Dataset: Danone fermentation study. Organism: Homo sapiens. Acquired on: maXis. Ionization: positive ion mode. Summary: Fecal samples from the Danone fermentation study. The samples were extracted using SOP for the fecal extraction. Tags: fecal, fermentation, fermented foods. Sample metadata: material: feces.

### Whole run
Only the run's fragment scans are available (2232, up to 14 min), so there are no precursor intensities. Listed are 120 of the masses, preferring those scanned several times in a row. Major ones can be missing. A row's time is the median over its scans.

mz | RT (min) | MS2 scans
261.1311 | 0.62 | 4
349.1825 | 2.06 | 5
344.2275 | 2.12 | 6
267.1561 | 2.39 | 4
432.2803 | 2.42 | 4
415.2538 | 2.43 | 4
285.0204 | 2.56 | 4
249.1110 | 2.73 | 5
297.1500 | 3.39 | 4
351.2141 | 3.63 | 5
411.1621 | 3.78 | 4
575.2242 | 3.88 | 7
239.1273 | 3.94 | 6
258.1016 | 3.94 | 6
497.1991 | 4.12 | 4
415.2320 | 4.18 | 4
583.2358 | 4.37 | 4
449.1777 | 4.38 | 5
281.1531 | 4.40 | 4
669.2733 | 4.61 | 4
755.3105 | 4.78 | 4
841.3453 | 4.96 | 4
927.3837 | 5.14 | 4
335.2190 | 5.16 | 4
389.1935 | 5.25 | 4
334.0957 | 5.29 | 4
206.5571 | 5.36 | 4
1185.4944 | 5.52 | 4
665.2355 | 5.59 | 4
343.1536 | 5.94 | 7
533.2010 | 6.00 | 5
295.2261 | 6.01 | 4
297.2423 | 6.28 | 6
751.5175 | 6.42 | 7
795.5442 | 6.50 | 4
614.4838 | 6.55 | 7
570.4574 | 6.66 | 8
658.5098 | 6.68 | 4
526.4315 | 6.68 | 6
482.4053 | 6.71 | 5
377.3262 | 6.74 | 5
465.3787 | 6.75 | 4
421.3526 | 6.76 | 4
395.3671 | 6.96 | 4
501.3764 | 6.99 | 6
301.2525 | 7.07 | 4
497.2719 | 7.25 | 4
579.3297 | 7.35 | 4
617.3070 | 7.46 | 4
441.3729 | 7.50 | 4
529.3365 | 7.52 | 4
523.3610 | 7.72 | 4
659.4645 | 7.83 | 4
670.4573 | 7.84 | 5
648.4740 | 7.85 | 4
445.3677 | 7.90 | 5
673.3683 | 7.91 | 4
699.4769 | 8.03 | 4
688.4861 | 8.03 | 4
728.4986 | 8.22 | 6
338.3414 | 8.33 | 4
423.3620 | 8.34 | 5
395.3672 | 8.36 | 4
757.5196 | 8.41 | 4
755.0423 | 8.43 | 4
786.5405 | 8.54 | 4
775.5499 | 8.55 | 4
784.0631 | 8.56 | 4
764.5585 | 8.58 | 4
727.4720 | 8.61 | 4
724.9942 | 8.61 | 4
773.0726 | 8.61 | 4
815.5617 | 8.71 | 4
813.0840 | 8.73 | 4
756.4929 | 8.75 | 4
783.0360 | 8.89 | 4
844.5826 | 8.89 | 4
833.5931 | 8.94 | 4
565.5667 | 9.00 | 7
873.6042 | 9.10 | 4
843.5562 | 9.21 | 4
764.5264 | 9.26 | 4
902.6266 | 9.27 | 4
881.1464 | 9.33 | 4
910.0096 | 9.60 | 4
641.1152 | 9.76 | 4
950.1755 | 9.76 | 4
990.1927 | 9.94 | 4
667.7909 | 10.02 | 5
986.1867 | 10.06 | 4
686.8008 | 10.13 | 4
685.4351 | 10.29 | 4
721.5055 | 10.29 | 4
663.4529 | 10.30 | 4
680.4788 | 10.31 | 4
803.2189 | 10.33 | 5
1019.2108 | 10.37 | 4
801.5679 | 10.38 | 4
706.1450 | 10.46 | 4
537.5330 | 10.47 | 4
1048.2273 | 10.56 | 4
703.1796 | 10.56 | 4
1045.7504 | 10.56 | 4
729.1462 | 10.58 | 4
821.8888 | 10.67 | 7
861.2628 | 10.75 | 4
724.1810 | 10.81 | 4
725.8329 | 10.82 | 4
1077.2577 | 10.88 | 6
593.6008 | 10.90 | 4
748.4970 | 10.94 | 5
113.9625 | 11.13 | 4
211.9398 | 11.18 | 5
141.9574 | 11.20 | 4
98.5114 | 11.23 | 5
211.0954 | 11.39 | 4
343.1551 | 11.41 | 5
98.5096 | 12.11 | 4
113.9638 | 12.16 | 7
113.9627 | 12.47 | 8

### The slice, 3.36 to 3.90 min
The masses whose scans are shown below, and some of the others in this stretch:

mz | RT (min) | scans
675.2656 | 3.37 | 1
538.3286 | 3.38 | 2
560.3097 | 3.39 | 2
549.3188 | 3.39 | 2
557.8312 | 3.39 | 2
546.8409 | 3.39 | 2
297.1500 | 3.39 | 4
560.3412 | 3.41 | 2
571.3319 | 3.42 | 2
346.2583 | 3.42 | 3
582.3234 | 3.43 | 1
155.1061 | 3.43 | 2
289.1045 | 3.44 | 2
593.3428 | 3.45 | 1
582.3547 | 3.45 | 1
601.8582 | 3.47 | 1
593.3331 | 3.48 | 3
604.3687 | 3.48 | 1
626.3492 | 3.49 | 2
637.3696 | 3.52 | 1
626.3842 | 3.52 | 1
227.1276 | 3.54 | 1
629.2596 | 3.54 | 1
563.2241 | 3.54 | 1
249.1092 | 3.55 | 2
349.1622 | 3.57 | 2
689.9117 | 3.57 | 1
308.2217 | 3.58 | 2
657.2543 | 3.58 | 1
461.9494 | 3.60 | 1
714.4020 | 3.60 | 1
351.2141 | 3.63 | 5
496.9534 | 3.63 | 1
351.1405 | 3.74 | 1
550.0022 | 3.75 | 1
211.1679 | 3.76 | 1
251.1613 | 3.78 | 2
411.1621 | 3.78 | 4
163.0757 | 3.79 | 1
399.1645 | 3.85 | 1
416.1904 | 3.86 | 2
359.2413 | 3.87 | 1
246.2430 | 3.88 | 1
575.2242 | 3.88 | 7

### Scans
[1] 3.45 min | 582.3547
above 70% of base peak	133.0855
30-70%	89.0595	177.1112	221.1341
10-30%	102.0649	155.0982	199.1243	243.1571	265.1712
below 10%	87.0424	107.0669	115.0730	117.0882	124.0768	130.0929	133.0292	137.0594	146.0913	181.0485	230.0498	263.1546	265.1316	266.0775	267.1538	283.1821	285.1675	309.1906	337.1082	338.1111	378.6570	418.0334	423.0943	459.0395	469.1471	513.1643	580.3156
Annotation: Low-mass fragments fit 146.0913 C5H12N3O2+, 89.0595 C4H9O2+. No formula scored well. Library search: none.

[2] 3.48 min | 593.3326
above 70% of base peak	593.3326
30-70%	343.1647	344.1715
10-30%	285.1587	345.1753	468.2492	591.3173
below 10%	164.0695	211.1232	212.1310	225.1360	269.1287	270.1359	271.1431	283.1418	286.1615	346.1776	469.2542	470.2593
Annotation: Likely formula C33H44N4O6 ([M+H]+, ion C33H45N4O6+). Class: Tetrapyrroles and derivatives.
Assigned peaks: m/z 211.1232 C14H15N2+ | m/z 285.1587 C17H21N2O2+ | m/z 343.1647 C19H23N2O4+ | m/z 344.1715 C19H24N2O4+• | m/z 468.2492 C26H34N3O5+ | m/z 469.2542 C26H35N3O5+• | m/z 593.3326 precursor
Candidates for C33H44N4O6 [M+H]+, with the chance of each: CCC1=C(C)C(=O)NC1CC1=NC(=Cc2[nH]c(CC3NC(=O)C(CC)C3C)c(C)c2CCC(=O)O)C(CCC(=O)O)=C1C (in silico), p=0.12 | CCC=C(C)C(Cc1[nH]c(C=C2N=C(CC3NC(=O)C(C)=C3CC)C(C)=C2CCC(=O)O)c(CCC(=O)O)c1C)NC=O, p=0.04 | none of these, p=0.84

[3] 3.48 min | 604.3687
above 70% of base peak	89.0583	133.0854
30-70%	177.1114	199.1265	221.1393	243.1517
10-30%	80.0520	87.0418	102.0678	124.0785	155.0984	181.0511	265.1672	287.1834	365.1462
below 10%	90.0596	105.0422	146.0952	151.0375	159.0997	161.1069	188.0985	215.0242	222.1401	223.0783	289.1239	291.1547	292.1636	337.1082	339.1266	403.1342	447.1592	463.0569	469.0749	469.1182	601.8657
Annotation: The ion is C30H54NO11+. This scan alone may not settle the call.

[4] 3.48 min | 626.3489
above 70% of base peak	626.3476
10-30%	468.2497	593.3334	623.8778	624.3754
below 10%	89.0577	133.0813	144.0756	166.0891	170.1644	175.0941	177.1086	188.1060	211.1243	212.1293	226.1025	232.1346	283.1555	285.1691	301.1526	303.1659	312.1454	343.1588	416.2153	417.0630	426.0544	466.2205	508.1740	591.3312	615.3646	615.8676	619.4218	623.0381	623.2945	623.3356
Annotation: Tentative composition C30H53NNaO11+. Another ion of the same compound would help confirm this.

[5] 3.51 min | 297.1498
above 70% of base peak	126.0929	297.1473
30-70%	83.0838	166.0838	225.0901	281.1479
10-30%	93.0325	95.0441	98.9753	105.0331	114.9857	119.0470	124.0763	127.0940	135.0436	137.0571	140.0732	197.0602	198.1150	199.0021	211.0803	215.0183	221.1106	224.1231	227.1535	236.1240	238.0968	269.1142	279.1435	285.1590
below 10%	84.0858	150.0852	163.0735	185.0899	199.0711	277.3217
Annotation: Tentative composition C19H21O3+. This scan alone may not settle the call. Much of the strong signal is not assigned to this ion.

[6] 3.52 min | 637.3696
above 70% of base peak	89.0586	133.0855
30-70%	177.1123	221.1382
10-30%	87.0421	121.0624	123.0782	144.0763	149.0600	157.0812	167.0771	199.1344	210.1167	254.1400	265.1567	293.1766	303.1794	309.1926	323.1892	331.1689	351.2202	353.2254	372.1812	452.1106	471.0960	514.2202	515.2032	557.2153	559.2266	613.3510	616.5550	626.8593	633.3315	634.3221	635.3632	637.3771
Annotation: Tentative composition C36H54NaO8+. This scan alone may not settle the call.

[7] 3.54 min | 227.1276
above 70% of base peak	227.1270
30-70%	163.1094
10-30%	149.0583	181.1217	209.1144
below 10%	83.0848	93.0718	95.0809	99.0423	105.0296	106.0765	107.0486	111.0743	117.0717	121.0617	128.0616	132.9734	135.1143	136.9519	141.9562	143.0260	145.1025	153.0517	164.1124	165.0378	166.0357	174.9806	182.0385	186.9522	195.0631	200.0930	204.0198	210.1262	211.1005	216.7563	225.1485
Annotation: The ion is C12H19O4+.

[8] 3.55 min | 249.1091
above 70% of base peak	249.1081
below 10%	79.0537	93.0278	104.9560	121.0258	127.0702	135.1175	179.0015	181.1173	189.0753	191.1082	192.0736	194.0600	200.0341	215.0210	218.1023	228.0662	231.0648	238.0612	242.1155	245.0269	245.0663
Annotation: Tentative composition C12H18NaO4+. This scan alone may not settle the call.

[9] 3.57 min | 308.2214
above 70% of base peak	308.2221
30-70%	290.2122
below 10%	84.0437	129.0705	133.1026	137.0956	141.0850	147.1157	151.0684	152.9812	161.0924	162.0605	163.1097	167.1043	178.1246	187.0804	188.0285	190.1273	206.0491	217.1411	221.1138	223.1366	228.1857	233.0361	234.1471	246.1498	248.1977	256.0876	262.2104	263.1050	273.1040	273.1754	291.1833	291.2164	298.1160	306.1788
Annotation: Likely formula C18H29NO3 ([M+H]+, ion C18H30NO3+).
Assigned peaks: m/z 84.0437 C4H6NO+ | m/z 129.0705 C10H9+ | m/z 137.0956 C9H13O+ | m/z 147.1157 C11H15+ | m/z 228.1857 C17H24+• | m/z 246.1498 C15H20NO2+ | m/z 290.2122 C18H28NO2+ loss of H2O | m/z 308.2221 precursor
Candidates for C18H29NO3 [M+H]+, with the chance of each: O=C(O)CC1(CN2CC3(CCCCC3)CC2=O)CCCCC1, p=0.48 | none of these, p=0.52

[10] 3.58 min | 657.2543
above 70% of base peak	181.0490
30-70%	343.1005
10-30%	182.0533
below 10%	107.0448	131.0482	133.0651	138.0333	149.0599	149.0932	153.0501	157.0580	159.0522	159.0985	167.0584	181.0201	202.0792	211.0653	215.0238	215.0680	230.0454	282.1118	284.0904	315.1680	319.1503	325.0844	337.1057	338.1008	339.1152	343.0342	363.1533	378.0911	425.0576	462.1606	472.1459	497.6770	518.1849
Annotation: Tentative composition C34H41O13+.
Assigned peaks: m/z 133.0651 C9H9O+ | m/z 149.0599 C9H9O2+ | m/z 181.0490 C9H9O4+ | m/z 325.0844 C22H13O3+ | m/z 337.1057 C20H17O5+ | m/z 343.1005 C15H19O9+

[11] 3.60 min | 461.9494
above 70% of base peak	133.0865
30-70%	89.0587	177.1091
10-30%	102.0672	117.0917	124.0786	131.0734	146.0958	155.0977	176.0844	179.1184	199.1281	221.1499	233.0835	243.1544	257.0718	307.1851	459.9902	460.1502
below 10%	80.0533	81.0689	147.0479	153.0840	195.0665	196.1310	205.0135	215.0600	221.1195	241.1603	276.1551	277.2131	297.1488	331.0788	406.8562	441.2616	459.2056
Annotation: Low-mass fragments fit 146.0958 C10H12N+, 133.0865 C6H13O3+, 117.0917 C6H13O2+, 89.0587 C4H9O2+, 81.0689 C6H9+. No formula scored well. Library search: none.

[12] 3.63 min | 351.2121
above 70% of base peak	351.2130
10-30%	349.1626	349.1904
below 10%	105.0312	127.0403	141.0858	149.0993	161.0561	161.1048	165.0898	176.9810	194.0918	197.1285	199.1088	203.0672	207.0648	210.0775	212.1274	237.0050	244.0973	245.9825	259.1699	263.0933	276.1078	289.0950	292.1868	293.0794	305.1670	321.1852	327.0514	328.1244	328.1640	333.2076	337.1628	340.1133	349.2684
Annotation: Tentative composition C18H32NaO5+. This scan alone may not settle the call.

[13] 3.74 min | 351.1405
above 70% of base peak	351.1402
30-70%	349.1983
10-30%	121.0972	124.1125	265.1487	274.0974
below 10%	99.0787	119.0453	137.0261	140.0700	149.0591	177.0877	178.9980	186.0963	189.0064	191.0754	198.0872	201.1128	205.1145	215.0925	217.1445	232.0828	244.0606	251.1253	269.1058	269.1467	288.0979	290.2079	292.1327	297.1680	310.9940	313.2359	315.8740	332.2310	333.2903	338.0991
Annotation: Tentative composition C16H24NaO7+. Possibly formed in the source.

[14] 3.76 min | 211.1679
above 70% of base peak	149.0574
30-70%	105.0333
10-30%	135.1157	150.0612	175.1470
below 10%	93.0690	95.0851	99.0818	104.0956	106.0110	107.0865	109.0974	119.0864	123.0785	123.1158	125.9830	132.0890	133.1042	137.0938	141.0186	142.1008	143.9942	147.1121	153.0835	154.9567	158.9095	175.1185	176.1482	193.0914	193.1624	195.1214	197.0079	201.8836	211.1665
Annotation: Tentative composition C13H23O2+. This scan alone may not settle the call. Much of the strong signal is not assigned to this ion.

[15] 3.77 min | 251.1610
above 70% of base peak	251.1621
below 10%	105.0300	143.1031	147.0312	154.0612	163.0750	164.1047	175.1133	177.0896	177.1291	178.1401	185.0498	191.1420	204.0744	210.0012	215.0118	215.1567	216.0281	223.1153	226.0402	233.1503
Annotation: Tentative composition C13H24NaO3+. This scan alone may not settle the call.

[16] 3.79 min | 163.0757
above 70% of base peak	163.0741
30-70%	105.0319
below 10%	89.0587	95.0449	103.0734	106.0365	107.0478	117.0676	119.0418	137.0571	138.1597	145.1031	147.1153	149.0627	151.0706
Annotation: The ion is C10H11O2+. This scan alone may not settle the call.

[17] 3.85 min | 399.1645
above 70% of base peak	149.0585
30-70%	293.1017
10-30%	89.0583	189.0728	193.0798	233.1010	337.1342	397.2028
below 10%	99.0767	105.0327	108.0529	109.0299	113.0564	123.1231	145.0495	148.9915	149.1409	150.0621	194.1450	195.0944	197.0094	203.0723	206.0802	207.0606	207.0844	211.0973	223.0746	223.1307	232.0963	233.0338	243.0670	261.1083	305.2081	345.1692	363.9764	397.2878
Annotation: Tentative composition C19H27O9+. This scan alone may not settle the call.

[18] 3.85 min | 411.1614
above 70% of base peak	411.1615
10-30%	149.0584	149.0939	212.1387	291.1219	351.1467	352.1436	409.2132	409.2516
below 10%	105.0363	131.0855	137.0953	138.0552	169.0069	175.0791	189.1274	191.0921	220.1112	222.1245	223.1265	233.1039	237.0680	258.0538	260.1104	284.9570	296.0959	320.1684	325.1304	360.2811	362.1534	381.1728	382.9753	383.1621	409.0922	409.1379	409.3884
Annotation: Tentative composition C18H28NaO9+. This scan alone may not settle the call.

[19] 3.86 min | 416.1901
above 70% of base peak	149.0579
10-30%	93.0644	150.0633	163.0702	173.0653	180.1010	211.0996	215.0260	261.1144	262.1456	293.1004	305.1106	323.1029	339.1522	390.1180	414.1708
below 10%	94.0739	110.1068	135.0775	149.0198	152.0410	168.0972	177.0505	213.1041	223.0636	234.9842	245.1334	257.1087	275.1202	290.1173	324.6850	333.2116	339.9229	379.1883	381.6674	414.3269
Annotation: Tentative composition C20H26N5O5+. This scan alone may not settle the call.
Assigned peaks: m/z 149.0198 C3H5N2O5+ | m/z 149.0579 C7H7N3O+• | m/z 168.0972 C4H14N3O4+ | m/z 177.0505 C5H9N2O5+ | m/z 180.1010 C10H14NO2+ | m/z 211.0996 C14H13NO+• | m/z 261.1144 C18H15NO+• | m/z 262.1456 C18H18N2+• | m/z 293.1004 C13H15N3O5+• | m/z 305.1106 C13H15N5O4+• | m/z 323.1029 C18H15N2O4+ | m/z 339.1522 C14H21N5O5+•

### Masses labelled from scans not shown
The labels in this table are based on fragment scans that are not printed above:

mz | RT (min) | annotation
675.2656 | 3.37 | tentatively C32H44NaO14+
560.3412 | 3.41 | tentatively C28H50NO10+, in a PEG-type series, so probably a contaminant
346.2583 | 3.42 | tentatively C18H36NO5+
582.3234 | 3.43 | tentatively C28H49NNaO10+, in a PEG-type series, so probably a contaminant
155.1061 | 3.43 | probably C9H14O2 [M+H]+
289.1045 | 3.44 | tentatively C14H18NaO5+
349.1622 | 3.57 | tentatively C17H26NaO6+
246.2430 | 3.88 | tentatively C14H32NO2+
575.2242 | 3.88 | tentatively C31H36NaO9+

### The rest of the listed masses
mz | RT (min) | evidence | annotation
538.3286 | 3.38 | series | probably a PEG-type polymer or detergent, one of a series with steps of C2H4O
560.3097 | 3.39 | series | probably a PEG-type polymer or detergent, one of a series with steps of C2H4O
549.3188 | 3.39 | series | probably a PEG-type polymer or detergent, one of a series with steps of C2H4O
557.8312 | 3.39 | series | probably a PEG-type polymer or detergent, one of a series with steps of C2H4O
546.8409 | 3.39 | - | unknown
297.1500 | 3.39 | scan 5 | tentatively C19H21O3+ (the spectrum may be mixed)
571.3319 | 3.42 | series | probably a PEG-type polymer or detergent, one of a series with steps of C2H4O
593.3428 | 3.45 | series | probably a PEG-type polymer or detergent, one of a series with steps of C2H4O
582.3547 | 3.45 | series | probably a PEG-type polymer or detergent, one of a series with steps of C2H4O
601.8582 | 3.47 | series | probably a PEG-type polymer or detergent, one of a series with steps of C2H4O
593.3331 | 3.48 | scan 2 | probably C33H44N4O6 [M+H]+
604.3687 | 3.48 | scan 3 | probably C30H54NO11+, in a PEG-type series, so probably a contaminant
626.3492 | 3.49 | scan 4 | tentatively C30H53NNaO11+, in a PEG-type series, so probably a contaminant
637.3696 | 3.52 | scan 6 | tentatively C36H54NaO8+, in a PEG-type series, so probably a contaminant
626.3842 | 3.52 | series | probably a PEG-type polymer or detergent, one of a series with steps of C2H4O
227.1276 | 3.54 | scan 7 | probably C12H19O4+
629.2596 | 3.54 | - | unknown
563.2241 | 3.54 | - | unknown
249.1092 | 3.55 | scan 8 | tentatively C12H18NaO4+
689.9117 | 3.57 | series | probably a PEG-type polymer or detergent, one of a series with steps of C2H4O
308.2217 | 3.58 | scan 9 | probably C18H29NO3 [M+H]+
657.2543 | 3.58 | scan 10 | tentatively C34H41O13+
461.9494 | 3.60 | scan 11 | unknown
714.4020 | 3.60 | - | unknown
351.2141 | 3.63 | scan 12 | tentatively C18H32NaO5+
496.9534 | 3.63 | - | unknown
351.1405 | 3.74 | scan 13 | tentatively C16H24NaO7+
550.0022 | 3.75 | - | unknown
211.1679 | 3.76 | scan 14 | tentatively C13H23O2+ (the spectrum may be mixed)
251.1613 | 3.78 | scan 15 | tentatively C13H24NaO3+
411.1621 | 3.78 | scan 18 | tentatively C18H28NaO9+
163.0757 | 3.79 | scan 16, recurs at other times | probably C10H11O2+ (perhaps background, or a peak's tail)
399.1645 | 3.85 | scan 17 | tentatively C19H27O9+
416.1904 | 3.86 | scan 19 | tentatively C20H26N5O5+
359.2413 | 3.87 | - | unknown